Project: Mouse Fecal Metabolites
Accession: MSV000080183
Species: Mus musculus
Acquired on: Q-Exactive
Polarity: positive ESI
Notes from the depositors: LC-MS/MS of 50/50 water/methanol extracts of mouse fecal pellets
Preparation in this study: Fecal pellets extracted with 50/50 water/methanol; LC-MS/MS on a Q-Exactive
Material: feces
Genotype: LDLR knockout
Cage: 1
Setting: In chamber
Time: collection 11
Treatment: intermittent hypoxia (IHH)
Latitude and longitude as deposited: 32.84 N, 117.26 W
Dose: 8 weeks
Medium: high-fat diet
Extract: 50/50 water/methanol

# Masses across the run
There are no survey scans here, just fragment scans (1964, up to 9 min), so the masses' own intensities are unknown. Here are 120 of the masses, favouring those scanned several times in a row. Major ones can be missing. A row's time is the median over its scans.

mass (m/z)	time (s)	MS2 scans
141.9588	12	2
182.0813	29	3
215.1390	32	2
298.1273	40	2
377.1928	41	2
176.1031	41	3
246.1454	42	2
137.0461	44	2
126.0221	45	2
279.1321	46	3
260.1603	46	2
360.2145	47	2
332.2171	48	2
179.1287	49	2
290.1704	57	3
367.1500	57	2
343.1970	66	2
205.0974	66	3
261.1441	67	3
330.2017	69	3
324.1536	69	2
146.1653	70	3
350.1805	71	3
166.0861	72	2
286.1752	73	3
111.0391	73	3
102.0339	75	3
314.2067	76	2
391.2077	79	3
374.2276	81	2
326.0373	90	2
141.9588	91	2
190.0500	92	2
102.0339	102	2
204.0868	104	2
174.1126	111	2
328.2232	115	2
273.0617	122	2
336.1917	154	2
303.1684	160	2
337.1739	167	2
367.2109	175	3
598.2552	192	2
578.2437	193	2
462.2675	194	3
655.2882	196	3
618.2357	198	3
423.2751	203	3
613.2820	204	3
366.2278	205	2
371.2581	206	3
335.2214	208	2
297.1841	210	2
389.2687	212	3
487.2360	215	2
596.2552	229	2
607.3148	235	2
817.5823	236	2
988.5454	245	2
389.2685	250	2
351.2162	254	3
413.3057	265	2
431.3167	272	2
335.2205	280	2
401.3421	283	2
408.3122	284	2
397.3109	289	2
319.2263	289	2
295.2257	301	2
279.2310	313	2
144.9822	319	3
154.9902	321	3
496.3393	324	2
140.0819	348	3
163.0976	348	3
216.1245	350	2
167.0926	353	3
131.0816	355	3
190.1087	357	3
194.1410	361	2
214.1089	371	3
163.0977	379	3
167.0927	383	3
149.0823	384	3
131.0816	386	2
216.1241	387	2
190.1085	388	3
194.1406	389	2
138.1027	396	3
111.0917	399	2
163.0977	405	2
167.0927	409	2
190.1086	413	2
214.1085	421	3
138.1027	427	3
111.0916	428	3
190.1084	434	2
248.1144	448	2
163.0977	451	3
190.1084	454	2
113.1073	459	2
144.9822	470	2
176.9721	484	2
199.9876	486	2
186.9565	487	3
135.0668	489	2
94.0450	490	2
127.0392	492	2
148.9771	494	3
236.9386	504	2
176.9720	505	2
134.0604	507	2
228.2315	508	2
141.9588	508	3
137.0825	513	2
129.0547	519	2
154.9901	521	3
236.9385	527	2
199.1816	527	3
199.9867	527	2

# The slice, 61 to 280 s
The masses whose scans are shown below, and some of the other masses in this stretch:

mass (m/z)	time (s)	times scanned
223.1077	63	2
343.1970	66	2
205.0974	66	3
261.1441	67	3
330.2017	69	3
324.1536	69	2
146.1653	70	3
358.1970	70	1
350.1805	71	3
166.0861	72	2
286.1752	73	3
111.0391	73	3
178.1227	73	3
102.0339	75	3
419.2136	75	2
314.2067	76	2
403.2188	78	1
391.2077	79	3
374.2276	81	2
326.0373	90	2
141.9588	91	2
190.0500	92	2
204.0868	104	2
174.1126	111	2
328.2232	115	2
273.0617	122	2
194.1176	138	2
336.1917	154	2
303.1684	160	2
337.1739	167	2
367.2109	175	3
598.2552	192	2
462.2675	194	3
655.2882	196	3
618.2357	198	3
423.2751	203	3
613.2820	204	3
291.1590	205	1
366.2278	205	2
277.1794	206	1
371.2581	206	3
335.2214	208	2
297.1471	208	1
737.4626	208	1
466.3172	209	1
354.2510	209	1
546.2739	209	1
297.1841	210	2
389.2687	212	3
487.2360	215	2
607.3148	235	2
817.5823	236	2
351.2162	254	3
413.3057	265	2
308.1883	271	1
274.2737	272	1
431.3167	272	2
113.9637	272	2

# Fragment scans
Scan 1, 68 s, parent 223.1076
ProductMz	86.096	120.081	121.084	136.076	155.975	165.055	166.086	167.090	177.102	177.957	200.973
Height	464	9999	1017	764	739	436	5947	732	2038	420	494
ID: Level 2: Glycyl-L-phenylalanine | C11H14N2O3 | [M+H]+ | NCC(=O)NC(Cc1ccccc1)C(=O)O.
Fragment ions:
  177.102 C10H13N2O+ loss of CH2O2
  166.086 C9H12NO2+ from *NC(Cc1ccccc1)C(=O)O
  165.055 C9H9O3+ loss of C2H6N2
  120.081 C8H10N+ phenylalanine immonium
  86.096 C5H12N+ loss of C6H3NO3

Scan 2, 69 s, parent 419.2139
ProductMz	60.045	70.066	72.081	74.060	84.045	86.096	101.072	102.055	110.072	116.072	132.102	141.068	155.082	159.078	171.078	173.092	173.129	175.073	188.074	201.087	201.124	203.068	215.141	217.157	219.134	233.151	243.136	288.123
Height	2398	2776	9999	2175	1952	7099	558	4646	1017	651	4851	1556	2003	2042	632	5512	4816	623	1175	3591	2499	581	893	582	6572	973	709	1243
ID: Likely formula C17H30N4O8 ([M+H]+, ion C17H31N4O8+). Confidence 0.97. Likely class: Polypeptides.
Fragment ions:
  288.123 C16H18NO4+
  219.134 C9H19N2O4+
  201.124 C9H17N2O3+
  201.087 C8H13N2O4+
  173.129 C8H17N2O2+
  173.092 C7H13N2O3+
  159.078 C9H9N3+•
  155.082 C7H11N2O2+
  132.102 C6H14NO2+
  110.072 C5H8N3+
  102.055 C4H8NO2+
  101.072 C4H9N2O+
  86.096 C5H12N+
  84.045 C4H6NO+
  74.060 C3H8NO+
  72.081 C4H10N+
  70.066 C4H8N+
  60.045 C2H6NO+

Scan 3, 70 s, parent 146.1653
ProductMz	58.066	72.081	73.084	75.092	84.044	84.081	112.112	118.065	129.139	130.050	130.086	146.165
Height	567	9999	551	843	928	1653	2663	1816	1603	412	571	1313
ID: Putatively spermidine (C7H19N3, [M+H]+): NCCCCNCCCN.
Fragment ions:
  146.165 C7H20N3+ precursor
  129.139 C7H17N2+ loss of NH3
  75.092 C3H11N2+ loss of C4H9N
  72.081 C4H10N+ from *CCCCN
  58.066 C3H8N+ loss of C4H12N2

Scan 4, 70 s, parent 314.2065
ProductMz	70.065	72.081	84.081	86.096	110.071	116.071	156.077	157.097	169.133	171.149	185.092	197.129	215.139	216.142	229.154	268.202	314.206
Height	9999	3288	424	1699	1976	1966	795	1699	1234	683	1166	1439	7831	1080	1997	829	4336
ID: Likely formula C15H27N3O4 ([M+H]+, ion C15H28N3O4+). Confidence 0.95.
Fragment ions:
  314.206 C15H28N3O4+ precursor
  268.202 C14H26N3O2+ loss of CH2O2
  229.154 C11H21N2O3+ loss of C4H7NO
  215.139 C10H19N2O3+ loss of C5H9NO
  197.129 C10H17N2O2+ loss of C5H11NO2
  185.092 C8H13N2O3+ loss of C7H15NO
  171.149 C9H19N2O+ loss of C6H9NO3
  169.133 C9H17N2O+ loss of C6H11NO3
  157.097 C7H13N2O2+ loss of C8H15NO2
  156.077 C6H10N3O2+ loss of C9H18O2
  116.071 C5H10NO2+ loss of C10H18N2O2
  110.071 C5H8N3+
  86.096 C5H12N+
  84.081 C5H10N+
  72.081 C4H10N+
  70.065 C4H8N+

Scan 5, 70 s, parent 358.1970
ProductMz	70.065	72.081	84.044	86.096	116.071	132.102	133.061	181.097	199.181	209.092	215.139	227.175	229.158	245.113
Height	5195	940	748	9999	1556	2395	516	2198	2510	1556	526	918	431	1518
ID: Likely formula C16H27N3O6 ([M+H]+, ion C16H28N3O6+). Confidence 0.99. Likely class: Carboxylic acids and derivatives.
Possible structures for C16H27N3O6 [M+H]+ (probability):
  Pro-Glu-Ile, CCC(C)C(NC(=O)C(CCC(=O)O)NC(=O)C1CCCN1)C(=O)O: 0.12
  Glu-Ile-Pro, CCC(C)C(NC(=O)C(N)CCC(=O)O)C(=O)N1CCCC1C(=O)O: 0.03
  none of these: 0.85
Fragment ions:
  245.113 C10H17N2O5+ loss of C6H11NO
  227.175 C12H23N2O2+ loss of C4H5NO4
  215.139 C10H19N2O3+ loss of C6H9NO3
  209.092 C10H13N2O3+ loss of C6H15NO3
  199.181 C11H23N2O+ loss of C5H5NO5
  181.097 C9H13N2O2+ loss of C7H15NO4
  133.061 C4H9N2O3+
  132.102 C6H14NO2+
  116.071 C5H10NO2+
  86.096 C5H12N+
  84.044 C4H6NO+
  72.081 C4H10N+
  70.065 C4H8N+

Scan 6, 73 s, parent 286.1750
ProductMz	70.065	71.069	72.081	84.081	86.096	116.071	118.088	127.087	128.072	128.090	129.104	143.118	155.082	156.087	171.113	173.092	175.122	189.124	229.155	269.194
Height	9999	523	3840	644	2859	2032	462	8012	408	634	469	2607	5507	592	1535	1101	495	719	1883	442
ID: Likely formula C13H23N3O4 ([M+H]+, ion C13H24N3O4+). Confidence 1.00.
Fragment ions:
  229.155 C11H21N2O3+ loss of C2H3NO
  189.124 C8H17N2O3+ loss of C5H7NO
  173.092 C7H13N2O3+ loss of C6H11NO
  171.113 C8H15N2O2+ loss of C5H9NO2
  155.082 C7H11N2O2+ loss of C6H13NO2
  143.118 C7H15N2O+ loss of C6H9NO3
  127.087 C6H11N2O+ loss of C7H13NO3
  116.071 C5H10NO2+ loss of C8H14N2O2
  86.096 C5H12N+
  84.081 C5H10N+
  72.081 C4H10N+
  70.065 C4H8N+

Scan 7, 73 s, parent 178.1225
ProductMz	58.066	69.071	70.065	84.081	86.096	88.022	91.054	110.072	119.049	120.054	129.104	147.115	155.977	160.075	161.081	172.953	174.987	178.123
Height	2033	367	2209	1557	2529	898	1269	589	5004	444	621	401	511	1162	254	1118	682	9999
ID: The ion is C11H16NO+. Confidence 0.99. Likely class: Benzene and substituted derivatives.
Possible structures for C11H16NO [M]+ (probability):
  (2-formylphenyl)methyl-trimethylazanium, C[N+](C)(C)Cc1ccccc1C=O: 0.28
  (3-formylphenyl)methyl-trimethylazanium, C[N+](C)(C)Cc1cccc(C=O)c1: 0.22
  trimethyl(phenacyl)azanium, C[N+](C)(C)CC(=O)c1ccccc1: 0.10
  none of these: 0.40
Fragment ions:
  178.123 C11H16NO+ precursor
  119.049 C8H7O+ loss of C3H9N
  91.054 C7H7+ loss of C4H9NO
  86.096 C5H12N+ loss of C6H4O
  84.081 C5H10N+ loss of C6H6O
  70.065 C4H8N+ loss of C7H8O
  69.071 C5H9+ loss of C6H7NO
  58.066 C3H8N+ loss of C8H8O

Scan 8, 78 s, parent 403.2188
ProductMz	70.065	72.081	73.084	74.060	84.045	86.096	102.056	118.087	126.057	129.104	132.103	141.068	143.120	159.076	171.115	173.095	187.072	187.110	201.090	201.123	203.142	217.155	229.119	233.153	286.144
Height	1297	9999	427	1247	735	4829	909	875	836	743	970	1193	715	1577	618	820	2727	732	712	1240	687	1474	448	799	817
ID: Likely formula C17H30N4O7 ([M+H]+, ion C17H31N4O7+). Confidence 0.97.
Fragment ions:
  233.153 C15H21O2+ loss of C2H10N4O5
  229.119 C10H17N2O4+ loss of C7H14N2O3
  217.155 C10H21N2O3+ loss of C7H10N2O4
  201.123 C9H17N2O3+
  187.072 C7H11N2O4+
  159.076 C6H11N2O3+
  102.056 C4H8NO2+
  86.096 C5H12N+
  84.045 C4H6NO+
  74.060 C3H8NO+
  72.081 C4H10N+
  70.065 C4H8N+

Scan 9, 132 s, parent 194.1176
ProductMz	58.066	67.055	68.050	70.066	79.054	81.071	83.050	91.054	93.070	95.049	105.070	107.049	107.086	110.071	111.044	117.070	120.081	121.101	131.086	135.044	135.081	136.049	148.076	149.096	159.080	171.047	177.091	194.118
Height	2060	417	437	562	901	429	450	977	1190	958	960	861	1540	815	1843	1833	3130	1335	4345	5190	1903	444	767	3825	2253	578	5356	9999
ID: The ion is C11H16NO2+. Confidence 0.99.
Fragment ions:
  194.118 C11H16NO2+ precursor
  177.091 C11H13O2+ loss of NH3
  159.080 C11H11O+ loss of H2O + NH3
  149.096 C10H13O+ loss of CH3NO
  148.076 C9H10NO+ loss of C2H6O
  135.081 C9H11O+ loss of C2H5NO
  135.044 C8H7O2+ loss of C3H9N
  131.086 C10H11+ loss of CH5NO2
  121.101 C9H13+ loss of C2H3NO2
  120.081 C8H10N+ loss of C3H6O2
  117.070 C9H9+ loss of C2H7NO2
  111.044 C6H7O2+ loss of C5H9N
  107.086 C8H11+ loss of C3H5NO2
  107.049 C7H7O+ loss of C4H9NO
  105.070 C8H9+ loss of C3H7NO2
  95.049 C6H7O+ loss of C5H9NO
  93.070 C7H9+ loss of C4H7NO2
  91.054 C7H7+ loss of C4H9NO2
  83.050 C5H7O+ loss of C6H9NO
  81.071 C6H9+ loss of C5H7NO2
  79.054 C6H7+ loss of C5H9NO2
  70.066 C4H8N+ loss of C7H8O2
  68.050 C4H6N+ loss of C7H10O2
  67.055 C5H7+ loss of C6H9NO2
  58.066 C3H8N+ loss of C8H8O2

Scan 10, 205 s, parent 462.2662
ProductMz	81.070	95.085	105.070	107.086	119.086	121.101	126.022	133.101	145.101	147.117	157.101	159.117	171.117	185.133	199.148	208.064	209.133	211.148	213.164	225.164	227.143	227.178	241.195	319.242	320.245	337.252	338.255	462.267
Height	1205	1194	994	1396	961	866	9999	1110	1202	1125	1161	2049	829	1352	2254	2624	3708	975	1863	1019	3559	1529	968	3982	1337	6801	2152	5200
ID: Tentative composition C26H40NO4S+. Confidence 0.64.
Fragment ions:
  462.267 C26H40NO4S+ precursor
  337.252 C24H33O+ loss of C2H7NO3S
  319.242 C24H31+
  241.195 C18H25+
  227.178 C17H23+
  227.143 C16H19O+
  225.164 C17H21+
  213.164 C16H21+
  211.148 C16H19+
  209.133 C16H17+
  208.064 C7H14NO4S+
  199.148 C15H19+
  185.133 C14H17+
  171.117 C13H15+
  159.117 C12H15+
  157.101 C12H13+
  147.117 C11H15+
  145.101 C11H13+
  133.101 C10H13+
  126.022 C2H8NO3S+
  121.101 C9H13+
  119.086 C9H11+
  107.086 C8H11+
  105.070 C8H9+
  95.085 C7H11+
  81.070 C6H9+

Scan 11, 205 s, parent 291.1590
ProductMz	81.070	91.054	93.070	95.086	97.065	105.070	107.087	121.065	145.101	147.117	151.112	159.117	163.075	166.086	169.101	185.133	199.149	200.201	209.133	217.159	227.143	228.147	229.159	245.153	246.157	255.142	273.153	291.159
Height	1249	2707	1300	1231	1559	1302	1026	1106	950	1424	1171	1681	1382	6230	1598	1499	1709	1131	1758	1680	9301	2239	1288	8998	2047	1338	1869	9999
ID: Likely formula C17H22O4 ([M+H]+, ion C17H23O4+). Confidence 0.72.
Fragment ions:
  291.159 C17H23O4+ precursor
  245.153 C16H21O2+ loss of CH2O2
  229.159 C16H21O+ loss of CH2O3
  227.143 C16H19O+ loss of CH2O2 + H2O
  217.159 C15H21O+ loss of C2H2O3
  209.133 C16H17+
  199.149 C15H19+ loss of C2H4O4
  185.133 C14H17+ loss of C3H6O4
  169.101 C13H13+ loss of C4H10O4
  163.075 C10H11O2+ loss of C7H12O2
  159.117 C12H15+ loss of C5H8O4
  151.112 C10H15O+ loss of C7H8O3
  147.117 C11H15+ loss of C6H8O4
  145.101 C11H13+ loss of C6H10O4
  121.065 C8H9O+ loss of C9H14O3
  105.070 C8H9+ loss of C9H14O4
  97.065 C6H9O+ loss of C11H14O3
  95.086 C7H11+ loss of C10H12O4
  93.070 C7H9+ loss of C10H14O4
  91.054 C7H7+
  81.070 C6H9+

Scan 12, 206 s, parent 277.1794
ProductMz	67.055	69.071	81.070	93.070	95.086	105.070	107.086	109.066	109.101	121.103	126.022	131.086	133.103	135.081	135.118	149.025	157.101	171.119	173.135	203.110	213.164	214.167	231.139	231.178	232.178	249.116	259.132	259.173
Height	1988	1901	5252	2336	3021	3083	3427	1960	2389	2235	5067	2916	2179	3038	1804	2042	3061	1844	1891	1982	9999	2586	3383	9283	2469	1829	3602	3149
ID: Precursor loses CH2O2 + H2O to 213.164. Low-mass fragments fit 157.101 C12H13+, 135.081 C9H11O+, 131.086 C10H11+, 109.101 C8H13+, 107.086 C8H11+, 105.070 C8H9+, 95.086 C7H11+, 93.070 C7H9+, 81.070 C6H9+, 69.071 C5H9+, 67.055 C5H7+.

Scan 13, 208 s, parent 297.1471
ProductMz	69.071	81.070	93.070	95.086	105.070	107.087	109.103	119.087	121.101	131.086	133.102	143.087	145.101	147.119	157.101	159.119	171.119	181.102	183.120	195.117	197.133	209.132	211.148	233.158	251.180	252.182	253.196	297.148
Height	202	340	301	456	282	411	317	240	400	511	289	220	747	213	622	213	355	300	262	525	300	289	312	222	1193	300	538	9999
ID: Tentative composition C19H21O3+. Confidence 0.75.
Fragment ions:
  297.148 C19H21O3+ precursor
  211.148 C16H19+ loss of C3H2O3
  209.132 C16H17+ loss of C3H4O3
  197.133 C15H17+ loss of C4H4O3
  195.117 C15H15+ loss of C4H6O3
  181.102 C14H13+ loss of C5H8O3
  157.101 C12H13+ loss of C7H8O3
  145.101 C11H13+ loss of C8H8O3
  133.102 C10H13+ loss of C9H8O3
  131.086 C10H11+ loss of C9H10O3
  121.101 C9H13+ loss of C10H8O3
  105.070 C8H9+ loss of C11H12O3
  95.086 C7H11+
  93.070 C7H9+
  81.070 C6H9+
  69.071 C5H9+

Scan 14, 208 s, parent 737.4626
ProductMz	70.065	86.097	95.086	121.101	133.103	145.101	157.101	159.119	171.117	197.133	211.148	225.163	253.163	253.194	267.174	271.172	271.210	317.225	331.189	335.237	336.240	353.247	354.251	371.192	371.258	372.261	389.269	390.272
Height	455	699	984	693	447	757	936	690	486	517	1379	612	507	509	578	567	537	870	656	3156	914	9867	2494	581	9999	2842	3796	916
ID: Low-mass fragments fit 157.101 C12H13+, 145.101 C11H13+, 121.101 C9H13+, 95.086 C7H11+, 86.097 C5H12N+.

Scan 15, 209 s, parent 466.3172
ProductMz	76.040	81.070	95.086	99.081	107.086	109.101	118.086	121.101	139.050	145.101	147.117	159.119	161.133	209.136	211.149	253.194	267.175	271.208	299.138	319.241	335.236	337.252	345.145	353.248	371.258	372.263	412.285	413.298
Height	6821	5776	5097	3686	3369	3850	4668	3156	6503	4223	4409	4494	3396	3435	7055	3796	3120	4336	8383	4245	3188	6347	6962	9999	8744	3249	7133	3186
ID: Tentative composition C26H44NO6+. A better scan would help confirm this. Confidence 0.78.
Fragment ions:
  412.285 C26H38NO3+ loss of 3 H2O
  371.258 C24H35O3+
  353.248 C24H33O2+
  337.252 C24H33O+
  335.236 C24H31O+
  319.241 C24H31+
  299.138 C14H21NO6+•
  253.194 C19H25+
  211.149 C16H19+
  161.133 C12H17+
  147.117 C11H15+
  145.101 C11H13+
  121.101 C9H13+
  109.101 C8H13+
  107.086 C8H11+
  99.081 C6H11O+
  95.086 C7H11+
  81.070 C6H9+

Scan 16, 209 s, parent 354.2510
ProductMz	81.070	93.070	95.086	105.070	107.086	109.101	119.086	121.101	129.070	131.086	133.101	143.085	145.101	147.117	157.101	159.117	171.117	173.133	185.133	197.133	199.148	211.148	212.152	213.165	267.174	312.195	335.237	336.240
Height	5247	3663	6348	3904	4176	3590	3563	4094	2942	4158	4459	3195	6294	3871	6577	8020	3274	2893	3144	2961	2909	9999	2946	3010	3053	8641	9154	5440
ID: The ion is C24H33O2+. What was isolated is the M+1 isotope of that ion. Confidence 0.95.

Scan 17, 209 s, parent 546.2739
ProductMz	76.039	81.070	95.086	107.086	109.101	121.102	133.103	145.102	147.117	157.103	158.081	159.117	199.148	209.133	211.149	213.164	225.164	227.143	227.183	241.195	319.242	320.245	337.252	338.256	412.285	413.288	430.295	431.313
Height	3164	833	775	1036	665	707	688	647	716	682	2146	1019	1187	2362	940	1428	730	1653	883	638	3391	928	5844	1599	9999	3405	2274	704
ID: The ion is C26H44NO9S+. Confidence 0.99. Likely class: Steroids and steroid derivatives.
Fragment ions:
  337.252 C24H33O+
  319.242 C24H31+
  241.195 C18H25+
  227.183 C14H27S+
  227.143 C16H19O+
  225.164 C17H21+
  213.164 C16H21+
  211.149 C16H19+
  209.133 C16H17+
  199.148 C15H19+
  159.117 C12H15+
  158.081 C7H12NO3+
  147.117 C11H15+
  145.102 C11H13+
  121.102 C9H13+
  109.101 C8H13+
  107.086 C8H11+
  95.086 C7H11+
  81.070 C6H9+
  76.039 C2H6NO2+

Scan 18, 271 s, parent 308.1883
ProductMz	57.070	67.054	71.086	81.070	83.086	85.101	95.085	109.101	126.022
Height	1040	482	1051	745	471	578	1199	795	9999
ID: Likely formula C14H29NO4S ([M+H]+, ion C14H30NO4S+). Confidence 0.98.
Possible structures for C14H29NO4S [M+H]+ (probability):
  Tau-C12:0, CCCCCCCCCCCC(=O)NCCS(=O)(=O)O: 0.20
  none of these: 0.80
Fragment ions:
  126.022 C2H8NO3S+ loss of C12H22O
  109.101 C8H13+
  95.085 C7H11+
  85.101 C6H13+
  83.086 C6H11+
  81.070 C6H9+
  71.086 C5H11+
  67.054 C5H7+
  57.070 C4H9+

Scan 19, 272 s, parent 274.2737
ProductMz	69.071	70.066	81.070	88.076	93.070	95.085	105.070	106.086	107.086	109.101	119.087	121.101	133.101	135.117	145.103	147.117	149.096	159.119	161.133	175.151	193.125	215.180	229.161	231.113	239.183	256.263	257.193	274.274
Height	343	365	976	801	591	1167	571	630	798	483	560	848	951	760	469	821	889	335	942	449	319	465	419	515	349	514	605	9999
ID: Tentative composition C16H36NO2+.

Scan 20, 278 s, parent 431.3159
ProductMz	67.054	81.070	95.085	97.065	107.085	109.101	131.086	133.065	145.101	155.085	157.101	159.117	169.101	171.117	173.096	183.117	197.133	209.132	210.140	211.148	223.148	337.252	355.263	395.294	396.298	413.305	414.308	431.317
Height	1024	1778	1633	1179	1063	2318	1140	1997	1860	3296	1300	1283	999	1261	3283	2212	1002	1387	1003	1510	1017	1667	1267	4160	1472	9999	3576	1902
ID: The ion is C27H43O4+. A better scan would help confirm this. Confidence 0.96.
Fragment ions:
  431.317 C27H43O4+ precursor
  413.305 C27H41O3+ loss of H2O
  395.294 C27H39O2+ loss of 2 H2O
  355.263 C24H35O2+ loss of C3H8O2
  337.252 C24H33O+
  223.148 C17H19+
  211.148 C16H19+
  210.140 C16H18+•
  209.132 C16H17+
  197.133 C15H17+
  183.117 C14H15+
  173.096 C12H13O+
  171.117 C13H15+
  169.101 C13H13+
  159.117 C12H15+
  157.101 C12H13+
  155.085 C12H11+
  145.101 C11H13+
  133.065 C9H9O+
  131.086 C10H11+
  109.101 C8H13+
  107.085 C8H11+
  97.065 C6H9O+
  95.085 C7H11+
  81.070 C6H9+
  67.054 C5H7+

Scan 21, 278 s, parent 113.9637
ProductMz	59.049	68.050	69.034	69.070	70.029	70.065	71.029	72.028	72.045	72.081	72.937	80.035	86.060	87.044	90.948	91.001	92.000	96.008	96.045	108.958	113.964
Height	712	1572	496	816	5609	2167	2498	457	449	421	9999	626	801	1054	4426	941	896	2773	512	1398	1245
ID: Likely iron adduct ion: FeC2H4NO+. Confidence 0.97.

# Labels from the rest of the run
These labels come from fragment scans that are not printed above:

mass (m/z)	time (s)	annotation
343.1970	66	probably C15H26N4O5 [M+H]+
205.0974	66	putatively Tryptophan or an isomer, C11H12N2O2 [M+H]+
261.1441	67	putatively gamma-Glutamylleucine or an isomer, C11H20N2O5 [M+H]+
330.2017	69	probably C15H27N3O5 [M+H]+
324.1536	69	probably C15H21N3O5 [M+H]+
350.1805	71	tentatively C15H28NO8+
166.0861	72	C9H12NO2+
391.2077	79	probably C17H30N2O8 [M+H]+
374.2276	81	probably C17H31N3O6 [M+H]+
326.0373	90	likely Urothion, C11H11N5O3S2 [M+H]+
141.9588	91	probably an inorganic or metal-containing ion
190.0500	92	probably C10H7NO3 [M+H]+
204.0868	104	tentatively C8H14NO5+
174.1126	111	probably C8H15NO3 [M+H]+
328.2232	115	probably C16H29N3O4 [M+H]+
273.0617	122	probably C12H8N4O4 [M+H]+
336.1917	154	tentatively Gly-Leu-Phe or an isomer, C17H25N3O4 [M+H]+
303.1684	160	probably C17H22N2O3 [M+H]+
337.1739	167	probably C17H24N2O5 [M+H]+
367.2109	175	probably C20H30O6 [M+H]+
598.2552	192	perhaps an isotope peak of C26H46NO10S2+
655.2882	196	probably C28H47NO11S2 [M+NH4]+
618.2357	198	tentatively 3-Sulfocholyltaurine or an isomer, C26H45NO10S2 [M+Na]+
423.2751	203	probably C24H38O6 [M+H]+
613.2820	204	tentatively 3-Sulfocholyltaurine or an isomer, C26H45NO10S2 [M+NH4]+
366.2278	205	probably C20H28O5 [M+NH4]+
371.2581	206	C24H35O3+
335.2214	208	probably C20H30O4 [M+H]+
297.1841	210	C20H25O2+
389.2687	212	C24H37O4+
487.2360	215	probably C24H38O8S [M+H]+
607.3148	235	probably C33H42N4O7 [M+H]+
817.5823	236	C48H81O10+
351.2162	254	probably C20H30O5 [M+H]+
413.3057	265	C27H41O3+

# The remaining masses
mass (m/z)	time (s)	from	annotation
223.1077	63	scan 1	putatively Glycyl-L-phenylalanine, C11H14N2O3 [M+H]+
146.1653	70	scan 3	putatively spermidine, C7H19N3 [M+H]+
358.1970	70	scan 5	probably C16H27N3O6 [M+H]+
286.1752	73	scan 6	probably C13H23N3O4 [M+H]+
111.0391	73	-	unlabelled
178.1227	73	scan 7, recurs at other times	C11H16NO+ (perhaps background, or a peak's tail)
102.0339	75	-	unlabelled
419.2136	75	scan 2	probably C17H30N4O8 [M+H]+
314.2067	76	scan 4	probably C15H27N3O4 [M+H]+
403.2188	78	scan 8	probably C17H30N4O7 [M+H]+
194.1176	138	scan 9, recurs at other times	C11H16NO2+ (perhaps background, or a peak's tail)
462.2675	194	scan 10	tentatively C26H40NO4S+
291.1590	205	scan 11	probably C17H22O4 [M+H]+
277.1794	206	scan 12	unlabelled
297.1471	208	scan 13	tentatively C19H21O3+
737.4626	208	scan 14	unlabelled
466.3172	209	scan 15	tentatively C26H44NO6+
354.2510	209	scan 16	perhaps an isotope peak of C24H33O2+
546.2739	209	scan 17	C26H44NO9S+
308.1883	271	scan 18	probably C14H29NO4S [M+H]+
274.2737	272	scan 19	tentatively C16H36NO2+
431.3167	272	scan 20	probably C27H43O4+
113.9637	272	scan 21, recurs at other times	probably an iron adduct ion (perhaps background, or a peak's tail)